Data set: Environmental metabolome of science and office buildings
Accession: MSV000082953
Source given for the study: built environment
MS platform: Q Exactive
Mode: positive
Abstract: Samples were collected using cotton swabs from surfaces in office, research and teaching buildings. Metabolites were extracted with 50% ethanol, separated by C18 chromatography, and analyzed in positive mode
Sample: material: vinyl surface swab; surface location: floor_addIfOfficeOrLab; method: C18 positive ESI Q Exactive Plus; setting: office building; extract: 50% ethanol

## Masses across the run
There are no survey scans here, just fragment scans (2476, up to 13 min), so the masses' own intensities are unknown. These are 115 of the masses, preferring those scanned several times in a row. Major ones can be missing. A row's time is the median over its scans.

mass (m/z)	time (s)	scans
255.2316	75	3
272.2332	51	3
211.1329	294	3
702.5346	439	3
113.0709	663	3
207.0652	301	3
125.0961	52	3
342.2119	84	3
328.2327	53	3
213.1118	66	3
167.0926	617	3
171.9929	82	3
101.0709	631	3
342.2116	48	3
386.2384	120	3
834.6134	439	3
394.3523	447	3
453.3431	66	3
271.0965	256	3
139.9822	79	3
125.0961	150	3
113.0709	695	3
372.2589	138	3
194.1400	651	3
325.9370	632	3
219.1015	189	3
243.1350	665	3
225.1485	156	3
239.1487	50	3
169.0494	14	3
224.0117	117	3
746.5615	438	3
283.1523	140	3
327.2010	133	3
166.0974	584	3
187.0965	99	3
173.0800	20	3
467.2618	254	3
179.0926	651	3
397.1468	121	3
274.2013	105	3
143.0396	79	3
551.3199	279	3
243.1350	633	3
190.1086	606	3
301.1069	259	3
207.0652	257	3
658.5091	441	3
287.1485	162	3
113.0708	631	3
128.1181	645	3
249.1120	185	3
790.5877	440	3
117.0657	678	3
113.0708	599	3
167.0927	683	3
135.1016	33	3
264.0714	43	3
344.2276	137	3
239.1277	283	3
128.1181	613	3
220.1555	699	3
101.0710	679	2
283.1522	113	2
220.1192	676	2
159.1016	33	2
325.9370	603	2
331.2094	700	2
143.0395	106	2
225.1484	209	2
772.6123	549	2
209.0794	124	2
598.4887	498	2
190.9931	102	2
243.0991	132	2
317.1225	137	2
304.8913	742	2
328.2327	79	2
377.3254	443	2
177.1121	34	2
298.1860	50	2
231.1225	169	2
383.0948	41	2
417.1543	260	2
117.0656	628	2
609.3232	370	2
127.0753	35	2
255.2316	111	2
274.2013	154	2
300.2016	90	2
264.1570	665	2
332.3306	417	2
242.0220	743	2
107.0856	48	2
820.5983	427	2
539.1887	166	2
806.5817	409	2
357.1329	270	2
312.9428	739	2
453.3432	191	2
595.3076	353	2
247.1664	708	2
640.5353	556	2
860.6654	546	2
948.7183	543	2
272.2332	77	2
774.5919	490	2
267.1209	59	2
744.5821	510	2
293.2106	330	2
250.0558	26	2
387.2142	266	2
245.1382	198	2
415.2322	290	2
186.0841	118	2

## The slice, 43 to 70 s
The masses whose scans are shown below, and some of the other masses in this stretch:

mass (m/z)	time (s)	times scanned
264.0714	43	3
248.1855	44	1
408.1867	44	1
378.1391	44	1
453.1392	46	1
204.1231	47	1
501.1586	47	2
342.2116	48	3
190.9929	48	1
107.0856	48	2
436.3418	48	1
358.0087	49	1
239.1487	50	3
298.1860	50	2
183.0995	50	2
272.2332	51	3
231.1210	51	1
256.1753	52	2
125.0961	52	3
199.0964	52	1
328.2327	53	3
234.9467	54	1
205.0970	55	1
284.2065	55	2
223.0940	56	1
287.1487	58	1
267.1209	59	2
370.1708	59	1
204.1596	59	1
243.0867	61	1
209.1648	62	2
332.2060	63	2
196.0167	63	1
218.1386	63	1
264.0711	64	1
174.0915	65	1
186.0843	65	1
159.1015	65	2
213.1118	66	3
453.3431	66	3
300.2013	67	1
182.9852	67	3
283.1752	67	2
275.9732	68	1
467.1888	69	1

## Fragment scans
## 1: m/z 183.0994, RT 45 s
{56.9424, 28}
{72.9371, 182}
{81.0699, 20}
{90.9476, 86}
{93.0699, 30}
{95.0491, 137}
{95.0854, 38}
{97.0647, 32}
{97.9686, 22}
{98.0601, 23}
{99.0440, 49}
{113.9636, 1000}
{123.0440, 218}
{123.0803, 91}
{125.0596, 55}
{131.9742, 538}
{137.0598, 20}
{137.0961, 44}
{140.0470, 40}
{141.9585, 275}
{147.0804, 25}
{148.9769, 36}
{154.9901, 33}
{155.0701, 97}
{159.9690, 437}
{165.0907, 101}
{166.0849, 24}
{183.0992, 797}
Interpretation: Tentative composition C6H11N6O+. This scan alone may not settle the call. Some main peaks are unassigned, so the spectrum may be mixed.

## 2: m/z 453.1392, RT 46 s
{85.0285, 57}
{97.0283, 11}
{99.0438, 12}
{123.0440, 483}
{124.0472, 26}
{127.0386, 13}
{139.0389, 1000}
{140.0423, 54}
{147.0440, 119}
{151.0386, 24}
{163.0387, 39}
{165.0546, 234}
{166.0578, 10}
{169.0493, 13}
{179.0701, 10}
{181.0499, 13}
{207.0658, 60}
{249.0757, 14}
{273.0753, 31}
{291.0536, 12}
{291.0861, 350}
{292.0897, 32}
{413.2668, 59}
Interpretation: [M+H]+ of C21H24O11; a weak lead is Catechin 7-O-glucopyranoside, OCC1OC(Oc2cc(O)c3c(c2)OC(c2ccc(O)c(O)c2)C(O)C3)C(O)C(O)C1O or something close to it. Confidence 0.50.
Assigned peaks:
m/z 85.0285 C4H5O2+
m/z 123.0440 C7H7O2+
m/z 139.0389 C7H7O3+
m/z 147.0440 C9H7O2+
m/z 165.0546 C9H9O3+
m/z 207.0658 C11H11O4+
m/z 291.0861 C15H15O6+

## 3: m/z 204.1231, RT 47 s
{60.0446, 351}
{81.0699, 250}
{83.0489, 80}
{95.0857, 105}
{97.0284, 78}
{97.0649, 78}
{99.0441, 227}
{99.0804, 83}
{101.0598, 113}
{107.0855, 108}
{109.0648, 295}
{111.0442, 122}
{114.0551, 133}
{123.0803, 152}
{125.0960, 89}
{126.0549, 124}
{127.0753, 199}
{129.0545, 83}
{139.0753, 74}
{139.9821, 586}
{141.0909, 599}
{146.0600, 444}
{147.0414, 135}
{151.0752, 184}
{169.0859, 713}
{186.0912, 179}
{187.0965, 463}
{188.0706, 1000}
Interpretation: Ion formula C9H18NO4+; adduct and structure open. Confidence 0.99.
Assigned peaks:
m/z 81.0699 C6H9+
m/z 83.0489 C5H7O+
m/z 95.0857 C7H11+
m/z 97.0284 C5H5O2+
m/z 97.0649 C6H9O+
m/z 99.0441 C5H7O2+
m/z 99.0804 C6H11O+
m/z 101.0598 C5H9O2+
m/z 107.0855 C8H11+
m/z 109.0648 C7H9O+
m/z 111.0442 C6H7O2+
m/z 123.0803 C8H11O+
m/z 125.0960 C8H13O+ loss of CH5NO3
m/z 127.0753 C7H11O2+ loss of C2H7NO2
m/z 129.0545 C6H9O3+ loss of C3H9NO
m/z 139.0753 C8H11O2+
m/z 141.0909 C8H13O2+ loss of CH5NO2
m/z 151.0752 C9H11O2+ loss of 2 H2O + NH3
m/z 169.0859 C9H13O3+ loss of H2O + NH3
m/z 187.0965 C9H15O4+ loss of NH3

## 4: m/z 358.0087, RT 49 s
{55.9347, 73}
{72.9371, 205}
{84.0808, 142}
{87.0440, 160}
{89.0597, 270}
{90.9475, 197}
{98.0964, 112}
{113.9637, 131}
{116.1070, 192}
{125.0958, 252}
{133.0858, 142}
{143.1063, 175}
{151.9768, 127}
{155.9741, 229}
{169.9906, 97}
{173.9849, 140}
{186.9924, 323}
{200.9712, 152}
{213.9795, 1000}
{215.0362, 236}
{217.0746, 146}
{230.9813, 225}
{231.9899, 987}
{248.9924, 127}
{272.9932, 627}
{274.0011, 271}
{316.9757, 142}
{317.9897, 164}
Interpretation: Probably not a sample metabolite as such: iron adduct ion, FeC11H14N2O8+. Confidence 0.85.

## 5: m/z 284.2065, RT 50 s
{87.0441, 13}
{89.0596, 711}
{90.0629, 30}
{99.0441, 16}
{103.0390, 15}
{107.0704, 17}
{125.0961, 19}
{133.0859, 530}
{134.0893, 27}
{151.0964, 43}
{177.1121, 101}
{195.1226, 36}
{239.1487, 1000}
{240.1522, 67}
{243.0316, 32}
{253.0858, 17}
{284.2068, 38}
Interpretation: Tentatively 3,6,9,12,15-Pentaoxaheptadecan-1-ol, CCOCCOCCOCCOCCOCCO (C12H26O6, [M+NH4]+). Confidence 0.55. Likely class: Organooxygen compounds.
Structure candidates for C12H26O6 [M+NH4]+, most likely first:
3,6,9,12,15-Pentaoxaheptadecan-1-ol, CCOCCOCCOCCOCCOCCO 55%
other 45%
Assigned peaks:
m/z 89.0596 C4H9O2+
m/z 133.0859 C6H13O3+
m/z 151.0964 C6H15O4+
m/z 239.1487 C10H23O6+ loss of C2H7N
m/z 284.2068 precursor

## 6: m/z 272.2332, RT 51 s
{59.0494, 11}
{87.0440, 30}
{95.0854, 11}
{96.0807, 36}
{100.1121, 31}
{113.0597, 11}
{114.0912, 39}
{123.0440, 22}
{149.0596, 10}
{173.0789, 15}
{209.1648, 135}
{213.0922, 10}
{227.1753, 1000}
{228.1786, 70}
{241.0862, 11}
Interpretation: Tentative formulas, best first: C14H30N3O2+ 0.77. The first would be C14H29N3O2 as [M+H]+. Assuming C14H30N3O2+: peaks explained: 227.1753 C12H23N2O2+, 209.1648 C12H21N2O+. Losses from the precursor: C2H7N to 227.1753.

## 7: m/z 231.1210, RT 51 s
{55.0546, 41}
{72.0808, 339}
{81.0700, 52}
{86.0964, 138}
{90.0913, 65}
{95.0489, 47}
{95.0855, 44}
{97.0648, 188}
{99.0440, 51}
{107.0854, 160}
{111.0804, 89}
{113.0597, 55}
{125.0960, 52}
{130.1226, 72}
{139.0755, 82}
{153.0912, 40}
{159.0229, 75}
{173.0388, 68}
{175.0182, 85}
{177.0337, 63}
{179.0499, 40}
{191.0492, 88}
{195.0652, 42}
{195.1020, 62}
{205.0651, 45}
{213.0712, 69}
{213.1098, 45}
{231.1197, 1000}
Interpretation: Losses from the precursor: H2O to 213.1098. Small ions: 153.0912 C9H13O2+, 139.0755 C8H11O2+, 125.0960 C8H13O+, 113.0597 C6H9O2+, 111.0804 C7H11O+, 107.0854 C8H11+, 99.0440 C5H7O2+, 97.0648 C6H9O+, 95.0855 C7H11+, 95.0489 C6H7O+, 90.0913 C4H12NO+, 86.0964 C5H12N+, 81.0700 C6H9+, 72.0808 C4H10N+, 55.0546 C4H7+. Possible markers: 86.0964 (leucine or isoleucine immonium).

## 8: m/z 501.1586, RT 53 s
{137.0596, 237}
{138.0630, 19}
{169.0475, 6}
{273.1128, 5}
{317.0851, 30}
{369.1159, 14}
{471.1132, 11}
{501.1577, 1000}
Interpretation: [M+Na]+ of C20H30O13; a weak lead is Kelampayoside A, COc1cc(OC2OC(COC3OCC(O)(CO)C3O)C(O)C(O)C2O)cc(OC)c1OC or something close to it. Confidence 0.62.
Structure candidates for C20H30O13 [M+Na]+, most likely first:
Kelampayoside A, COc1cc(OC2OC(COC3OCC(O)(CO)C3O)C(O)C(O)C2O)cc(OC)c1OC 10%
COc1cc(OC2OC(COC3OCC(O)C(O)C3O)C(O)C(O)C2O)cc(OC)c1OC 5%
other 85%
Assigned peaks:
m/z 137.0596 C8H9O2+
m/z 317.0851 C11H18NaO9+
m/z 369.1159 C15H22NaO9+
m/z 501.1577 precursor

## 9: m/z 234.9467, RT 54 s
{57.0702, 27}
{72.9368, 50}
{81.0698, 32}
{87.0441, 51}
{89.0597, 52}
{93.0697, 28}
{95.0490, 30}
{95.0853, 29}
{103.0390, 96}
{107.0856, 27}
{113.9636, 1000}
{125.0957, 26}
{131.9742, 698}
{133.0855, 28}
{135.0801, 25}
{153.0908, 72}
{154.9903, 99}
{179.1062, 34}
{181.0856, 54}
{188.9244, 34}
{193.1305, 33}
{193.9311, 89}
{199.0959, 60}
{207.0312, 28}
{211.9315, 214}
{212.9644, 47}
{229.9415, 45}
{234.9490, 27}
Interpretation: Probably not a sample metabolite as such: iron adduct ion, FeC4H7N2O4S+. Confidence 0.63.

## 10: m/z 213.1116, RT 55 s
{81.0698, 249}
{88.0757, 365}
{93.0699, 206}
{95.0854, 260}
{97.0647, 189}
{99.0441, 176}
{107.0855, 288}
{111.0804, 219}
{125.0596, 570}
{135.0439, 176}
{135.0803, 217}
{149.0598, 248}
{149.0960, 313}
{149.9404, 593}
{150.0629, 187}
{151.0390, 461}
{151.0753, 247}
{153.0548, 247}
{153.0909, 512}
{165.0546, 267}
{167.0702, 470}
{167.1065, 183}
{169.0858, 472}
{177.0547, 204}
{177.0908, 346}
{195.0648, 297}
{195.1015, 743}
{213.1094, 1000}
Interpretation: Losses from the precursor: H2O to 195.1015, 2 H2O to 177.0908, C2H6O to 167.0702, C2H4O2 to 153.0909. Small ions: 167.1065 C10H15O2+, 167.0702 C9H11O3+, 153.0909 C9H13O2+, 153.0548 C8H9O3+, 151.0753 C9H11O2+, 149.0960 C10H13O+, 135.0803 C9H11O+, 125.0596 C7H9O2+, 111.0804 C7H11O+, 107.0855 C8H11+, 99.0441 C5H7O2+, 97.0647 C6H9O+, 95.0854 C7H11+, 93.0699 C7H9+, 88.0757 C4H10NO+, 81.0698 C6H9+.

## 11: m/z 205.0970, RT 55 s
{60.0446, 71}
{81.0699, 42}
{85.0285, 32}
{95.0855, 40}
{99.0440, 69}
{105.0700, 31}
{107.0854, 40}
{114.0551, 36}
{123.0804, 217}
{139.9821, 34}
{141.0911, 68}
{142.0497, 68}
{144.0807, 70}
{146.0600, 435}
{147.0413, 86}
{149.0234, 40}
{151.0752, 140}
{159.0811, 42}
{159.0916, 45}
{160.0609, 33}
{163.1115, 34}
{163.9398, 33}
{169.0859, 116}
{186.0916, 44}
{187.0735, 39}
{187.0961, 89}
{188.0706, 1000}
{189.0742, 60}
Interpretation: [M+H]+ of C11H12N2O2, probably Tryptophan, NC(Cc1c[nH]c2ccccc12)C(=O)O. Confidence 0.77.
Structure candidates for C11H12N2O2 [M+H]+, most likely first:
Tryptophan, NC(Cc1c[nH]c2ccccc12)C(=O)O 77%
2-(1H-indol-3-ylmethylamino)acetic acid, O=C(O)CNCc1c[nH]c2ccccc12 6%
other 17%
Assigned peaks:
m/z 60.0446 C2H6NO+
m/z 81.0699 C6H9+
m/z 95.0855 C7H11+
m/z 99.0440 C5H7O2+
m/z 107.0854 C8H11+ loss of C3H2N2O2
m/z 123.0804 C8H11O+ loss of C3H2N2O
m/z 144.0807 C10H10N+ loss of CH3NO2
m/z 146.0600 C9H8NO+ loss of C2H5NO
m/z 151.0752 C9H11O2+ loss of C2H2N2
m/z 159.0916 C10H11N2+ tryptophan immonium
m/z 188.0706 C11H10NO2+ loss of NH3

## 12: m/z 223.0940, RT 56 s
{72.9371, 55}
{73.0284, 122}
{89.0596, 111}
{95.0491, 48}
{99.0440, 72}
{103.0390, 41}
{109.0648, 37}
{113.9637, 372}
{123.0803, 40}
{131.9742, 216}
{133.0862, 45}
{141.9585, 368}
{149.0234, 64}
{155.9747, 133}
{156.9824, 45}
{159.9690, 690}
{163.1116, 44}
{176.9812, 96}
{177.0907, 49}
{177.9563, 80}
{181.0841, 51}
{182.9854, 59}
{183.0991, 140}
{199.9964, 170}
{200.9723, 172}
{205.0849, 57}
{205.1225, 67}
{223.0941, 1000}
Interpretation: Tentative composition C10H16NaO4+. Another ion of the same compound would help confirm this. Some main peaks are unassigned, so the spectrum may be mixed.

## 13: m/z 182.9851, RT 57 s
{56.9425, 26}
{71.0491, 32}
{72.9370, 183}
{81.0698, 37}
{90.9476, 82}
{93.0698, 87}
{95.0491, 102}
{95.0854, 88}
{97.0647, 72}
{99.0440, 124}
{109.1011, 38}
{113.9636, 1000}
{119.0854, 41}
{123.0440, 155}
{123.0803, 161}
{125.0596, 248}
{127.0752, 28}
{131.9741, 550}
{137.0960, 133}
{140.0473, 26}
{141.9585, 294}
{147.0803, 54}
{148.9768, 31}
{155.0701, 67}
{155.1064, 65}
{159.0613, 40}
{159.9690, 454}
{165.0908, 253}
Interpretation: Probably not a sample metabolite as such: iron adduct ion, FeC5H7N2O2+. This scan alone may not settle the call. Confidence 0.92.

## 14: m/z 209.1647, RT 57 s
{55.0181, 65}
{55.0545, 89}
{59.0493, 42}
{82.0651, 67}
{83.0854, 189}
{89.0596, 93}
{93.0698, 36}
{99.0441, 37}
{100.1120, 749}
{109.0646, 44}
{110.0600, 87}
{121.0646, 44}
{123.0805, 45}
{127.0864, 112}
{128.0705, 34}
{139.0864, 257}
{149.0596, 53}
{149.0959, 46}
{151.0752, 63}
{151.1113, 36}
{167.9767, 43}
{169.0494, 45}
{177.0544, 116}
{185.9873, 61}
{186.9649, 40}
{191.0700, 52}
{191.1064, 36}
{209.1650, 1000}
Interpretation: Tentative composition C12H21N2O+. Confidence 0.79.
Assigned peaks:
m/z 55.0181 C3H3O+
m/z 55.0545 C4H7+
m/z 59.0493 C3H7O+
m/z 82.0651 C5H8N+
m/z 83.0854 C6H11+
m/z 93.0698 C7H9+
m/z 100.1120 C6H14N+
m/z 109.0646 C7H9O+
m/z 110.0600 C6H8NO+ loss of C6H13N
m/z 121.0646 C8H9O+ loss of C4H12N2
m/z 123.0805 C8H11O+ loss of C4H10N2
m/z 127.0864 C6H11N2O+ loss of C6H10
m/z 139.0864 C7H11N2O+ loss of C5H10
m/z 149.0959 C10H13O+ loss of C2H8N2
m/z 151.1113 C10H15O+ loss of C2H6N2
m/z 209.1650 precursor

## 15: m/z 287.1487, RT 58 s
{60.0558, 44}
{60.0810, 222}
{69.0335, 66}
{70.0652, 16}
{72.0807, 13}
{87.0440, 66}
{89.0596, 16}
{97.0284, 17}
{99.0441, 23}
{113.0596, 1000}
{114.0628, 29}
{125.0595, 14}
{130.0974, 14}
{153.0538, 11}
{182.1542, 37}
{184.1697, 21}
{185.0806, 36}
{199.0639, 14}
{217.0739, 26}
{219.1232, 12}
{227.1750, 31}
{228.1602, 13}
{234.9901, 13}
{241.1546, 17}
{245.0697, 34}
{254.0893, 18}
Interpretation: Tentative composition C14H23O6+. Confidence 0.61.
Structure candidates for C14H22O6 [M+H]+, most likely first:
C=C(C)C(=O)OCCOCCOCCOC(=O)C(=C)C 48%
other 52%
Assigned peaks:
m/z 69.0335 C4H5O+
m/z 87.0440 C4H7O2+
m/z 113.0596 C6H9O2+

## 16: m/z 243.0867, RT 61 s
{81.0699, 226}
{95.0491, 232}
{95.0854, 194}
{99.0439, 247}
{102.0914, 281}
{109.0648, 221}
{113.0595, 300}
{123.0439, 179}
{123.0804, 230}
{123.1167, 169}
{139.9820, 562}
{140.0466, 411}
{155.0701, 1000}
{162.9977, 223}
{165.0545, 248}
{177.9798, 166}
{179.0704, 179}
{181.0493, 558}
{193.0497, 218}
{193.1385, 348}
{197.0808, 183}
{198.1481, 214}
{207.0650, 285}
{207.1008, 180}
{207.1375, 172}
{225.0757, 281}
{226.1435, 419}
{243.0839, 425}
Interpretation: Tentatively 2,3-dihydroxy-1-(4-hydroxy-3,5-dimethoxyphenyl)propan-1-one, COc1cc(C(=O)C(O)CO)cc(OC)c1O (C11H14O6, [M+H]+). Confidence 0.54.
Structure candidates for C11H14O6 [M+H]+, most likely first:
2,3-dihydroxy-1-(4-hydroxy-3,5-dimethoxyphenyl)propan-1-one, COc1cc(C(=O)C(O)CO)cc(OC)c1O 54%
methyl 2-hydroxy-2-(4-hydroxy-3,5-dimethoxyphenyl)acetate, COC(=O)C(O)c1cc(OC)c(O)c(OC)c1 3%
other 43%
Assigned peaks:
m/z 81.0699 C6H9+
m/z 95.0491 C6H7O+
m/z 95.0854 C7H11+
m/z 99.0439 C5H7O2+
m/z 109.0648 C7H9O+
m/z 113.0595 C6H9O2+
m/z 123.0439 C7H7O2+
m/z 123.0804 C8H11O+
m/z 140.0466 C7H8O3+•
m/z 155.0701 C8H11O3+ loss of C3H4O3
m/z 165.0545 C9H9O3+ loss of C2H6O3
m/z 179.0704 C10H11O3+ loss of CH2O2 + H2O
m/z 181.0493 C9H9O4+ loss of C2H6O2
m/z 193.0497 C10H9O4+
m/z 197.0808 C10H13O4+ loss of CH2O2
m/z 207.0650 C11H11O4+ loss of 2 H2O
m/z 225.0757 C11H13O5+ loss of H2O
m/z 243.0839 precursor

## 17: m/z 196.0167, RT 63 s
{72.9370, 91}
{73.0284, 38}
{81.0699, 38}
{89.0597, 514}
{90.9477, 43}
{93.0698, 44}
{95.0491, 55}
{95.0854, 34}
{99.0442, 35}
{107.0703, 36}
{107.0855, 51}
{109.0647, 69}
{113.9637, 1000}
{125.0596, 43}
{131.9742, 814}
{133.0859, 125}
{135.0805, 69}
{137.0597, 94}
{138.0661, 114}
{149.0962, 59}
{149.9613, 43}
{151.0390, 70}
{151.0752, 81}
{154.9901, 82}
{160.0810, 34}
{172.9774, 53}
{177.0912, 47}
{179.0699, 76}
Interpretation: Probably not a sample metabolite as such: iron adduct ion, FeC6H10N3O+. Confidence 0.73.

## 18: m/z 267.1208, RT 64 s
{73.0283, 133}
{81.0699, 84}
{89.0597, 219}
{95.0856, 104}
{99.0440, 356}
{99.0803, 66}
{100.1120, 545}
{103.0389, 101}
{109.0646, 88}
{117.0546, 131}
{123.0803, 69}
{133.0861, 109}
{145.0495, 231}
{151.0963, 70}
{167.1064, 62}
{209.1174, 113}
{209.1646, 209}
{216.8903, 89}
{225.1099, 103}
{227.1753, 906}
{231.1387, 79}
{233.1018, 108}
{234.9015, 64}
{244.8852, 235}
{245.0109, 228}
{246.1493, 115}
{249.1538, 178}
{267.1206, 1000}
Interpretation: Tentative composition C12H20NaO5+. This scan alone may not settle the call.

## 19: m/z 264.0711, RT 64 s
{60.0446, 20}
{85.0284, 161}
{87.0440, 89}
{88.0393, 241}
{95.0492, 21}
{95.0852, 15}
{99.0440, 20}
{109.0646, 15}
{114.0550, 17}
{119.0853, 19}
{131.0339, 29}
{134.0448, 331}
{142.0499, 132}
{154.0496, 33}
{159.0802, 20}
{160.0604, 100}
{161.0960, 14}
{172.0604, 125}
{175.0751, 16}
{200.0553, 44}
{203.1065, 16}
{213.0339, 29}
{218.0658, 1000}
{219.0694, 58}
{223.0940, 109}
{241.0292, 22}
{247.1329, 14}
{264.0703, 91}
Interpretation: Tentatively 2-[bis(carboxymethyl)amino]pentanedioic acid, O=C(O)CCC(C(=O)O)N(CC(=O)O)CC(=O)O (C9H13NO8, [M+H]+). Confidence 0.52.
Structure candidates for C9H13NO8 [M+H]+, most likely first:
2-[bis(carboxymethyl)amino]pentanedioic acid, O=C(O)CCC(C(=O)O)N(CC(=O)O)CC(=O)O 52%
2-[bis(formyloxymethyl)amino]pentanedioic acid, O=COCN(COC=O)C(CCC(=O)O)C(=O)O 5%
other 43%
Assigned peaks:
m/z 85.0284 C4H5O2+
m/z 87.0440 C4H7O2+
m/z 88.0393 C3H6NO2+
m/z 134.0448 C4H8NO4+
m/z 142.0499 C6H8NO3+
m/z 160.0604 C6H10NO4+
m/z 172.0604 C7H10NO4+ loss of C2H4O4
m/z 200.0553 C8H10NO5+ loss of CH2O2 + H2O
m/z 218.0658 C8H12NO6+ loss of CH2O2
m/z 264.0703 precursor

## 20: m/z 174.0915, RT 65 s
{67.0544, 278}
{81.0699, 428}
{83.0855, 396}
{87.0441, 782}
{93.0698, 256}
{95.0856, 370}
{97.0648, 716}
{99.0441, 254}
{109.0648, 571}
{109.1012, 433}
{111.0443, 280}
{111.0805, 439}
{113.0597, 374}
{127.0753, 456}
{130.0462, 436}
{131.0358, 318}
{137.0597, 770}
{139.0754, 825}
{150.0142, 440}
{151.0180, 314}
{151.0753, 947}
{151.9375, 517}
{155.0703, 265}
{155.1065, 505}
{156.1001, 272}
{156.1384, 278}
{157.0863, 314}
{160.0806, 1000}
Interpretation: Small ions: 109.1012 C8H13+, 95.0856 C7H11+, 93.0698 C7H9+, 81.0699 C6H9+, 67.0544 C5H7+.

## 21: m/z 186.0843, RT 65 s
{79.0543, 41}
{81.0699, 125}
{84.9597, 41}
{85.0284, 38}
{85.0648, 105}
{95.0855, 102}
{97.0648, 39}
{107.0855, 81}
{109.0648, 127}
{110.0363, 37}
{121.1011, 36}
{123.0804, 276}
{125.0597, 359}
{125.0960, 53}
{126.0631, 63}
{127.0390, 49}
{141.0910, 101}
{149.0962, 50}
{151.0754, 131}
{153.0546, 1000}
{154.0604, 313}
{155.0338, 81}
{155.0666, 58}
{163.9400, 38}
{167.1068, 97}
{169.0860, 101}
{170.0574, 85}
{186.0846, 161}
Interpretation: C9H13O4+; most likely C9H12O4 as [M+H]+. No structure assigned. The selected precursor is its M+1 isotope peak. Confidence 0.75.

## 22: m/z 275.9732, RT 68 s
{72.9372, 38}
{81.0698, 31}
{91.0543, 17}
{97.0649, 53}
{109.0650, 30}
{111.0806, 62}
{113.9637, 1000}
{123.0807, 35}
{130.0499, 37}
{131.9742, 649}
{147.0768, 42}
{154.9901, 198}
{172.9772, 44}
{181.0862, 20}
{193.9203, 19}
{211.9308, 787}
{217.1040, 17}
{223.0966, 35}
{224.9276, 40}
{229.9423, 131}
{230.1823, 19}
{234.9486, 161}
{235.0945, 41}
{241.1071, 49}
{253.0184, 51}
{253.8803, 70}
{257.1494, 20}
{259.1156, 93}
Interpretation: Likely inorganic or metal-containing ion. Confidence 0.80.

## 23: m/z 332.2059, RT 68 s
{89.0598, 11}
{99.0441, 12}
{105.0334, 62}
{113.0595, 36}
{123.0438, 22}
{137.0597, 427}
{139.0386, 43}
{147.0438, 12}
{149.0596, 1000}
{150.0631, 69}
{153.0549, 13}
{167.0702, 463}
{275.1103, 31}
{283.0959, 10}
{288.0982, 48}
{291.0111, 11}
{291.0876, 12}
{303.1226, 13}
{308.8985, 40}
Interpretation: C16H30NO6+; most likely C16H26O6 as [M+NH4]+. No structure assigned. This scan alone may not settle the call. Confidence 0.70.
Assigned peaks:
m/z 105.0334 C7H5O+
m/z 137.0597 C8H9O2+
m/z 139.0386 C7H7O3+
m/z 149.0596 C9H9O2+
m/z 167.0702 C9H11O3+

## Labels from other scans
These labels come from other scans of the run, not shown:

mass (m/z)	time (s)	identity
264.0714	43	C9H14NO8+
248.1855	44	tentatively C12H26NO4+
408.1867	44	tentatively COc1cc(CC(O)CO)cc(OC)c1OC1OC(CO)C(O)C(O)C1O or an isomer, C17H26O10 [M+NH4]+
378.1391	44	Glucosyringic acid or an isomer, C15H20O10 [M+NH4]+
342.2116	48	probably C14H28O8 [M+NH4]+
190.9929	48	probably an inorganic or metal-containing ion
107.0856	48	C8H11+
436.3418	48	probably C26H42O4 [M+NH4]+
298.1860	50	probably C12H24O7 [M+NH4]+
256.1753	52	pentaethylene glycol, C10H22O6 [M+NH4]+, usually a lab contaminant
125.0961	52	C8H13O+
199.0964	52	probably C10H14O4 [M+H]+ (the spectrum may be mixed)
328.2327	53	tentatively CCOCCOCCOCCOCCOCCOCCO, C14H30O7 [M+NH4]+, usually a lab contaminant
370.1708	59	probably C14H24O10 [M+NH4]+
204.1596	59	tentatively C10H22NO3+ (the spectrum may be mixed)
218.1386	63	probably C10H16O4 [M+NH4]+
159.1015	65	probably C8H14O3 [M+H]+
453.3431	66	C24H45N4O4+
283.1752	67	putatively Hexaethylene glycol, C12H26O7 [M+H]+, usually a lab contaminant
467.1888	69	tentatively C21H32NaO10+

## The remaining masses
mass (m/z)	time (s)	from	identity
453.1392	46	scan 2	tentatively Catechin 7-O-glucopyranoside or an isomer, C21H24O11 [M+H]+
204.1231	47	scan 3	C9H18NO4+
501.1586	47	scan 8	tentatively Kelampayoside A or an isomer, C20H30O13 [M+Na]+
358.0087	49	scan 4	probably an iron adduct ion
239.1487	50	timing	probably [M+H]+ of the molecule that gives 256.1753 (pentaethylene glycol), usually a lab contaminant
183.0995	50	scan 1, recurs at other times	tentatively C6H11N6O+ (the spectrum may be mixed) (perhaps background, or a peak's tail)
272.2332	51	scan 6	unlabelled
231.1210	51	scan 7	unlabelled
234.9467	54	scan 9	probably an iron adduct ion
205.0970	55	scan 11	likely Tryptophan, C11H12N2O2 [M+H]+
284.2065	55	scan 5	tentatively 3,6,9,12,15-Pentaoxaheptadecan-1-ol, C12H26O6 [M+NH4]+, usually a lab contaminant
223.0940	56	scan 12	tentatively C10H16NaO4+ (the spectrum may be mixed)
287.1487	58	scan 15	tentatively C14H23O6+
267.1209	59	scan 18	tentatively C12H20NaO5+
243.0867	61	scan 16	tentatively 2,3-dihydroxy-1-(4-hydroxy-3,5-dimethoxyphenyl)propan-1-one, C11H14O6 [M+H]+
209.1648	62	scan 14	tentatively C12H21N2O+
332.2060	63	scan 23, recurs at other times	probably C16H26O6 [M+NH4]+ (perhaps background, or a peak's tail)
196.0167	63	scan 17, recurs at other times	probably an iron adduct ion (perhaps background, or a peak's tail)
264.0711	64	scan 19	tentatively 2-[bis(carboxymethyl)amino]pentanedioic acid, C9H13NO8 [M+H]+
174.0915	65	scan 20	unlabelled
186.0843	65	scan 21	perhaps an isotope peak of C9H13O4+
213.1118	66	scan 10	unlabelled
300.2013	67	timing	probably [M+NH4]+ of the molecule that gives 283.1752 (putatively Hexaethylene glycol), usually a lab contaminant
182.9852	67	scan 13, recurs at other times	probably an iron adduct ion (perhaps background, or a peak's tail)
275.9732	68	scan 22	probably an inorganic or metal-containing ion

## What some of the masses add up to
- At 52 s, 2 masses probably come from one molecule, pentaethylene glycol (C10H22O6), usually a lab contaminant: 256.1753 [M+NH4]+ and 239.1487 [M+H]+.
- At 67 s, 2 masses probably come from one molecule, putatively Hexaethylene glycol (C12H26O7), usually a lab contaminant: 283.1752 [M+H]+ and 300.2013 [M+NH4]+.